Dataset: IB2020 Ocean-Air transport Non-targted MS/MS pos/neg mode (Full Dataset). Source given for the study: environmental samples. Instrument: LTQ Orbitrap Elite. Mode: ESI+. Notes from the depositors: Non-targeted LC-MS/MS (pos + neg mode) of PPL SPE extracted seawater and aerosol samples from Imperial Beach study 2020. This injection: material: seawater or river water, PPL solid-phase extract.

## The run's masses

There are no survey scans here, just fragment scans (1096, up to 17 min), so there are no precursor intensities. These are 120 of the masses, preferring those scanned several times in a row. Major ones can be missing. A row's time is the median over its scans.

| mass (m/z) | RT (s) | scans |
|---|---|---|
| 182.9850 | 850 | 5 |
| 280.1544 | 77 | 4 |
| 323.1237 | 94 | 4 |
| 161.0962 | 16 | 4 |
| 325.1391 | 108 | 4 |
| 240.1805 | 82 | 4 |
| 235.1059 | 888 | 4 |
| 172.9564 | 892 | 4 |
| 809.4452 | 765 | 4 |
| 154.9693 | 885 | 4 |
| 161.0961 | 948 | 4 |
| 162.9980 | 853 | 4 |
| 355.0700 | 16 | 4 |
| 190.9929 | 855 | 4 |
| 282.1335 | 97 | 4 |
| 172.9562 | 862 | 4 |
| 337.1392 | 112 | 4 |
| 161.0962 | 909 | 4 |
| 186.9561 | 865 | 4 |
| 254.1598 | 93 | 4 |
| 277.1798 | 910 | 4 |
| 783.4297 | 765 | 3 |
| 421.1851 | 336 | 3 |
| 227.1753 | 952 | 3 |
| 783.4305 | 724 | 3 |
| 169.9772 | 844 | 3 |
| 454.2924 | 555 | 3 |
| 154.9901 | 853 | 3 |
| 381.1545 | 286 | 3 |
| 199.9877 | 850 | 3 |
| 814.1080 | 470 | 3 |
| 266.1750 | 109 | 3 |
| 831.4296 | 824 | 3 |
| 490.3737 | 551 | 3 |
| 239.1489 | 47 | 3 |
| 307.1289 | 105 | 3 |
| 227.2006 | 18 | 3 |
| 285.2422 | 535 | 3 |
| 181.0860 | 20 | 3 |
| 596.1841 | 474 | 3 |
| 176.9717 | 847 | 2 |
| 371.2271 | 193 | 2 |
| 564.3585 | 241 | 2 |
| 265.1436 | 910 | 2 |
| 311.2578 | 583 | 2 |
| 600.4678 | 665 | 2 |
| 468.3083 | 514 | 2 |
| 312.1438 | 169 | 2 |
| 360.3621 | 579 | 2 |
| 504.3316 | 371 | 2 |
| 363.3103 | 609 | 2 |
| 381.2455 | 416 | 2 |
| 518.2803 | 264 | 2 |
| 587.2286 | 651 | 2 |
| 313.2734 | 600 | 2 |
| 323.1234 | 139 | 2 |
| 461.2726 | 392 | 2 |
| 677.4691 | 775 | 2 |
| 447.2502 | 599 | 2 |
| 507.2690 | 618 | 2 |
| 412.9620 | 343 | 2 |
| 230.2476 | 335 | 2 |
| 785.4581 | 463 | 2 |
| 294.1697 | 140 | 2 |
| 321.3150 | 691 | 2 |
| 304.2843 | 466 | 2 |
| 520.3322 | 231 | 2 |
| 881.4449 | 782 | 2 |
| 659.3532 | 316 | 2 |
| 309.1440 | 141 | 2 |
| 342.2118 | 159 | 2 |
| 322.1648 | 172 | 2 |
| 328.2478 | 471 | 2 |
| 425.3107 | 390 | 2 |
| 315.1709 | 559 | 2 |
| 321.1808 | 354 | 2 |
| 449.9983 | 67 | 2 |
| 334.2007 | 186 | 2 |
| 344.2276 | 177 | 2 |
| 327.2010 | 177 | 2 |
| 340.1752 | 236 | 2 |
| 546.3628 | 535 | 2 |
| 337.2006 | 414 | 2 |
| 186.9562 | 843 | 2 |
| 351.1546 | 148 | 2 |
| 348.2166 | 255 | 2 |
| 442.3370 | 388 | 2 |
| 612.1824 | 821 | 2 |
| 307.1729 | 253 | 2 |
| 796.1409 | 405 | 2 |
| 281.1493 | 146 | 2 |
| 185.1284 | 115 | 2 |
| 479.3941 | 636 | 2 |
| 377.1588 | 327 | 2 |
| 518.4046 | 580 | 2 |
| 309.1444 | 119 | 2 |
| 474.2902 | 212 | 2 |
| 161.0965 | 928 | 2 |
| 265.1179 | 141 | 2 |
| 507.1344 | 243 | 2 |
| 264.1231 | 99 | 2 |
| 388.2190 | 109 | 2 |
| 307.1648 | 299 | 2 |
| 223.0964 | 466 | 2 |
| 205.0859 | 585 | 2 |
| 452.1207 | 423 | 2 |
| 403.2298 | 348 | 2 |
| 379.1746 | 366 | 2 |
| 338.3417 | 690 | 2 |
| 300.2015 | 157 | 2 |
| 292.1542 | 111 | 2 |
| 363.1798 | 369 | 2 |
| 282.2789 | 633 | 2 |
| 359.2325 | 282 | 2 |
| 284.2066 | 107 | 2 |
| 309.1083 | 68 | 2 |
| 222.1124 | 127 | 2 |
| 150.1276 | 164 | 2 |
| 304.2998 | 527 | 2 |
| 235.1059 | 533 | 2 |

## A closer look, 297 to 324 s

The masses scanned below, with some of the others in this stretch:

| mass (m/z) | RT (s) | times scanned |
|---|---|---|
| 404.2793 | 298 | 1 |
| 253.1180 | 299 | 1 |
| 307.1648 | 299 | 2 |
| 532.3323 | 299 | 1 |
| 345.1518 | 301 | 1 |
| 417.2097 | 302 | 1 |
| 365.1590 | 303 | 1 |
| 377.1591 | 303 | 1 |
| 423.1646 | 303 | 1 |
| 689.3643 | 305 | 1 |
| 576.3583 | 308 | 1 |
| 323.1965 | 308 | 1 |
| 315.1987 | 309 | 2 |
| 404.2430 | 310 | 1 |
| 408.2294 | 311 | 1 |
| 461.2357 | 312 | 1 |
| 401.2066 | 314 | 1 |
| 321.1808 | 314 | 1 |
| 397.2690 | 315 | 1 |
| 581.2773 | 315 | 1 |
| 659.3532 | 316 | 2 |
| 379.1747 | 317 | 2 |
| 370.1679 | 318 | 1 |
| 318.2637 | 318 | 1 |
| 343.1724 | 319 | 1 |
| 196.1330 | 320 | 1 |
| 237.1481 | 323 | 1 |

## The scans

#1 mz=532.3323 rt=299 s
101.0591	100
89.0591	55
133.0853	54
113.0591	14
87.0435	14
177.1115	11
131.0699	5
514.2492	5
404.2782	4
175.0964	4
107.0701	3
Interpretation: Tentatively CCOC(=O)CCOCCOCCOCCOCCOCCOCCOCCOCCOCCO (C23H46O12, [M+NH4]+).
Structure candidates for C23H46O12 [M+NH4]+, most likely first: CCOC(=O)CCOCCOCCOCCOCCOCCOCCOCCOCCOCCO 0.62; OCCOCCOCCOCCOCCOCCOCCOCCOCCOCCOCC1CO1 0.03; other 0.35
Peak formulas, by exact mass: m/z 87.0435 C4H7O2+; m/z 89.0591 C4H9O2+; m/z 101.0591 C5H9O2+; m/z 113.0591 C6H9O2+; m/z 131.0699 C6H11O3+; m/z 133.0853 C6H13O3+; m/z 177.1115 C8H17O4+

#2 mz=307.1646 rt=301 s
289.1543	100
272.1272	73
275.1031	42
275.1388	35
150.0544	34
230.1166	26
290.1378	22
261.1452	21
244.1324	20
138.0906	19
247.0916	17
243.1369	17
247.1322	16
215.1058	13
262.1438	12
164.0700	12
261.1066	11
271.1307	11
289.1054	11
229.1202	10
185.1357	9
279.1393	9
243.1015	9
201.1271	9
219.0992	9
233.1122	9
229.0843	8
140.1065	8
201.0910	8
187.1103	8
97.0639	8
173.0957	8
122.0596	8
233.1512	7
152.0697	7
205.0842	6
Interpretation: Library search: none. No confident formula. Neutral losses: NH3 to 290.1378, H2O + NH3 to 272.1272. Small ions: 152.0697 C8H10NO2+, 140.1065 C8H14NO+, 138.0906 C8H12NO+, 122.0596 C7H8NO+, 97.0639 C6H9O+.

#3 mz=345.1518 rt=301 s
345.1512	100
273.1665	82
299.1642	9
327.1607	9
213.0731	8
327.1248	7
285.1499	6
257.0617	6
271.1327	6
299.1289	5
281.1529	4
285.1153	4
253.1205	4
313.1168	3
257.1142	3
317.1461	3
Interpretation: Ion formula probably C14H26NaO8+. This scan alone may not settle the call.
Peak formulas, by exact mass: m/z 213.0731 C8H14NaO5+; m/z 257.0617 C9H14NaO7+ loss of C5H12O; m/z 273.1665 C12H26NaO5+ loss of C2O3; m/z 345.1512 C14H26NaO8+ (precursor)

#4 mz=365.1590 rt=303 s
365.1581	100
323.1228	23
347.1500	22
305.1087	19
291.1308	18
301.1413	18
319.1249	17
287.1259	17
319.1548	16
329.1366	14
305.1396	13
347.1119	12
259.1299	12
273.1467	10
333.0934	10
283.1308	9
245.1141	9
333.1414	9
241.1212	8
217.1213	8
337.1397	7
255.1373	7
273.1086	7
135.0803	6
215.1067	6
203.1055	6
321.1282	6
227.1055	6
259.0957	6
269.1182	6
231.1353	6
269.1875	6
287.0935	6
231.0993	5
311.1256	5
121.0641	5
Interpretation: Likely formula C19H24O7 ([M+H]+, ion C19H25O7+).

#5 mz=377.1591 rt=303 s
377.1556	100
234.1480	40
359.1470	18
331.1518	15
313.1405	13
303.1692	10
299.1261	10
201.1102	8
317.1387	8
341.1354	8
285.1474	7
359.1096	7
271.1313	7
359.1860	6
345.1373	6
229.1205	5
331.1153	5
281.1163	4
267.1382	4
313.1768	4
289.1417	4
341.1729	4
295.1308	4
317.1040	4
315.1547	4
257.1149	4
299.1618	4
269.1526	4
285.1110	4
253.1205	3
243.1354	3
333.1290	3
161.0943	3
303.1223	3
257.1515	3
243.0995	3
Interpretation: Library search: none. No confident formula. Neutral losses: H2O to 359.1470, CH2O2 to 331.1518, C2H6O to 331.1153.

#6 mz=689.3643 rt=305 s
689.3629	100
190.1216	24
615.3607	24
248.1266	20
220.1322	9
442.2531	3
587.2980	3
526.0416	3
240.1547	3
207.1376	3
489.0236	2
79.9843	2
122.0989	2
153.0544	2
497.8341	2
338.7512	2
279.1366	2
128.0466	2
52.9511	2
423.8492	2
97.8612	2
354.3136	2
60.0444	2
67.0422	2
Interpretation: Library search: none. Formula candidates: C36H53N2O11+ 0.11. Neutral losses: C2H2O3 to 615.3607. Small ions: 153.0544 C8H9O3+, 60.0444 C2H6NO+.

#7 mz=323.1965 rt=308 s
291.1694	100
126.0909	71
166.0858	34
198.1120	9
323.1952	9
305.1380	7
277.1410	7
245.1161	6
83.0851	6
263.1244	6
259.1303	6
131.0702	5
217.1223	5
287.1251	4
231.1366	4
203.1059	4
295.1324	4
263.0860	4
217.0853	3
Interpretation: The ion is C17H27N2O4+. This scan alone may not settle the call.
Peak formulas, by exact mass: m/z 83.0851 C6H11+; m/z 126.0909 C7H12NO+; m/z 131.0702 C6H11O3+; m/z 166.0858 C9H12NO2+; m/z 198.1120 C10H16NO3+; m/z 217.1223 C14H17O2+; m/z 245.1161 C15H17O3+; m/z 291.1694 C16H23N2O3+ loss of CH4O; m/z 323.1952 C17H27N2O4+ (precursor)

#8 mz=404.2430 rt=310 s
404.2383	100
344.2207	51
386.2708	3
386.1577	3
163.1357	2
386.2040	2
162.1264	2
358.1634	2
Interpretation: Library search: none. Formula candidates: C23H34NO5+ 0.23. Neutral losses: C2H4O2 to 344.2207.

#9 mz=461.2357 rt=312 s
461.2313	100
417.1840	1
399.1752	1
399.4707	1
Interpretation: The ion is C20H38NaO10+. This ion alone may not settle the call.

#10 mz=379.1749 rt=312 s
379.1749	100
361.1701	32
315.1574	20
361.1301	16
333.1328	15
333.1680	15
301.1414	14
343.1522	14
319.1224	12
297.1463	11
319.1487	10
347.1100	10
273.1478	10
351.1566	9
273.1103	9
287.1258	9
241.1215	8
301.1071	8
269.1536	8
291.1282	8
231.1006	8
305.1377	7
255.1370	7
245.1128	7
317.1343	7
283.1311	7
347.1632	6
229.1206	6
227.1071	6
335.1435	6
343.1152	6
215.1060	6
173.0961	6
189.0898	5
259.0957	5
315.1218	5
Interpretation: Likely formula C20H26O7 ([M+H]+, ion C20H27O7+).
Peak formulas, by exact mass: m/z 173.0961 C12H13O+; m/z 189.0898 C12H13O2+; m/z 215.1060 C14H15O2+; m/z 229.1206 C15H17O2+; m/z 231.1006 C14H15O3+; m/z 241.1215 C16H17O2+; m/z 255.1370 C17H19O2+; m/z 259.0957 C15H15O4+; m/z 273.1103 C16H17O4+; m/z 273.1478 C17H21O3+; m/z 283.1311 C18H19O3+; m/z 287.1258 C17H19O4+ loss of C3H8O3; m/z 297.1463 C19H21O3+; m/z 301.1414 C18H21O4+ loss of C2H6O3; m/z 305.1377 C17H21O5+ loss of C3H6O2; m/z 315.1218 C18H19O5+; m/z 315.1574 C19H23O4+ loss of CH2O2 + H2O; m/z 333.1328 C18H21O6+ loss of C2H6O; m/z 333.1680 C19H25O5+ loss of CH2O2; m/z 343.1522 C20H23O5+ loss of 2 H2O; m/z 379.1749 C20H27O7+ (precursor)

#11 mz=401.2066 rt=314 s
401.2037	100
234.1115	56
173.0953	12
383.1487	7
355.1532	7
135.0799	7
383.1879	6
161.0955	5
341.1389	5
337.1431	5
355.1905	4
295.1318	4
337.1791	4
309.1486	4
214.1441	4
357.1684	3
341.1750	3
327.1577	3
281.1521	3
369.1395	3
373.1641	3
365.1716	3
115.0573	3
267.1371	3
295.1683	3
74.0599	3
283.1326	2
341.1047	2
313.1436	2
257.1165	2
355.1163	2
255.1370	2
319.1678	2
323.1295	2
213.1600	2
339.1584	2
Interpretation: Likely formula C22H28N2O5 ([M+H]+, ion C22H29N2O5+). This scan alone may not settle the call.
Structure candidates for C22H28N2O5 [M+H]+, most likely first: CC(Cc1ccc(OCC2CNC(=O)O2)cc1)NCC(O)COc1ccccc1 (in silico) 0.16; other 0.84
Peak formulas, by exact mass: m/z 74.0599 C3H8NO+; m/z 135.0799 C9H11O+; m/z 161.0955 C11H13O+; m/z 173.0953 C12H13O+; m/z 234.1115 C13H16NO3+; m/z 267.1371 C18H19O2+; m/z 281.1521 C19H21O2+; m/z 283.1326 C18H19O3+; m/z 295.1318 C19H19O3+; m/z 295.1683 C20H23O2+; m/z 327.1577 C20H23O4+ loss of C2H6N2O; m/z 337.1431 C21H21O4+; m/z 355.1532 C21H23O5+ loss of CH6N2; m/z 357.1684 C21H25O5+ loss of CH4N2; m/z 401.2037 C22H29N2O5+ (precursor)

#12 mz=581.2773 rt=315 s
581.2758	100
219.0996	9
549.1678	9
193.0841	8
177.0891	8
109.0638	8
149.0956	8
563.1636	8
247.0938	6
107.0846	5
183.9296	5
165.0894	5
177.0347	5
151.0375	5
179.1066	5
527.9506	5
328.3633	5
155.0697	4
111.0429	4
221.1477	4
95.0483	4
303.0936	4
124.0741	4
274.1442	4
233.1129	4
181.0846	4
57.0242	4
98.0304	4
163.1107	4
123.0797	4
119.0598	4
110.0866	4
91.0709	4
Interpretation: Ion formula probably C24H46NaO14+. This ion alone may not settle the call.

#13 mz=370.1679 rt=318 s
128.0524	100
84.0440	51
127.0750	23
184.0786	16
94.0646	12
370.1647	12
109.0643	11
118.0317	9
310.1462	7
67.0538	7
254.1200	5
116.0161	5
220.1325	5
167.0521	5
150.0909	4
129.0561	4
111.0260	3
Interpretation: Likely formula C18H27NO5S ([M+H]+, ion C18H28NO5S+).
Peak formulas, by exact mass: m/z 67.0538 C5H7+; m/z 84.0440 C4H6NO+; m/z 94.0646 C6H8N+; m/z 109.0643 C7H9O+; m/z 116.0161 C4H6NOS+; m/z 118.0317 C4H8NOS+; m/z 127.0750 C7H11O2+; m/z 128.0524 C6H10NS+; m/z 150.0909 C9H12NO+; m/z 167.0521 C9H11OS+; m/z 184.0786 C9H14NOS+; m/z 220.1325 C13H18NO2+; m/z 254.1200 C13H20NO2S+; m/z 310.1462 C16H24NO3S+ loss of C2H4O2; m/z 370.1647 C18H28NO5S+ (precursor)

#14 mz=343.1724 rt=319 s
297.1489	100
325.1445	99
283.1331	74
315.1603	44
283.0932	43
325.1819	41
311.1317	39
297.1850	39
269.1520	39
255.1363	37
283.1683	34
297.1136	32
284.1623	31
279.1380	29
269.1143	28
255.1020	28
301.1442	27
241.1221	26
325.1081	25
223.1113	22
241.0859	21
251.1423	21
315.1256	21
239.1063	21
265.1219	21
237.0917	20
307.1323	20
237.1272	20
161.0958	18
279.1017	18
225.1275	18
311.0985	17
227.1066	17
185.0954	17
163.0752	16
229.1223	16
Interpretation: Reads as calcium adduct ion (CaC15H31N2O2S+).

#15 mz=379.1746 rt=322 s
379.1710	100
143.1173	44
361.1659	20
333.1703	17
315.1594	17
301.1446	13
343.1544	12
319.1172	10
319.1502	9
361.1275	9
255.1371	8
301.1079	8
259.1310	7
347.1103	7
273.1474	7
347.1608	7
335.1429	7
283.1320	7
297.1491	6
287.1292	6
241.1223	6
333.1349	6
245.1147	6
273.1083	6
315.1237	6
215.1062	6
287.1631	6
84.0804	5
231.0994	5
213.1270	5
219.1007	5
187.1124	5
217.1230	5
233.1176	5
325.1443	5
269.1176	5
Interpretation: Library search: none. No confident formula. Small ions: 143.1173 C7H15N2O+, 84.0804 C5H10N+.

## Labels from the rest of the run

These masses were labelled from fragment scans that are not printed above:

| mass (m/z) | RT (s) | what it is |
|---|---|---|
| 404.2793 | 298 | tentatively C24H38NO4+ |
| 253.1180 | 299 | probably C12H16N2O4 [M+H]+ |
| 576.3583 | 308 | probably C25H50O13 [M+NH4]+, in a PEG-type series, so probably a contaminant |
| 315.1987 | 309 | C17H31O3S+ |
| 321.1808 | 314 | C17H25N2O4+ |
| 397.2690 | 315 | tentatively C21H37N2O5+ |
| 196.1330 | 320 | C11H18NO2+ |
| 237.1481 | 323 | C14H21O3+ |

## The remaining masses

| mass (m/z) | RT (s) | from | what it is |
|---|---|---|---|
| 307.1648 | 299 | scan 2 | not assigned |
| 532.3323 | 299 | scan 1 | tentatively CCOC(=O)CCOCCOCCOCCOCCOCCOCCOCCOCCOCCO, C23H46O12 [M+NH4]+, usually a lab contaminant |
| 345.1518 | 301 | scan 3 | tentatively C14H26NaO8+ |
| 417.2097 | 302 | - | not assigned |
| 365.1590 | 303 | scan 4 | probably C19H24O7 [M+H]+ |
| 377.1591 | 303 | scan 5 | not assigned |
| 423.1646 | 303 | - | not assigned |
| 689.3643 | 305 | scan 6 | not assigned |
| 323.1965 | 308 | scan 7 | probably C17H27N2O4+ |
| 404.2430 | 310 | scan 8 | not assigned |
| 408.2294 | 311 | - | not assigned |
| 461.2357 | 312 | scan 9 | probably C20H38NaO10+ |
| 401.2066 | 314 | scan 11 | probably C22H28N2O5 [M+H]+ |
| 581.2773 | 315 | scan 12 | tentatively C24H46NaO14+ |
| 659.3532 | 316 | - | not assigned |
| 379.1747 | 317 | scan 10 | probably C20H26O7 [M+H]+ |
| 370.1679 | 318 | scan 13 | probably C18H27NO5S [M+H]+ |
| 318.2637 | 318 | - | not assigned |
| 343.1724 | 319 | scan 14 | probably a calcium adduct ion |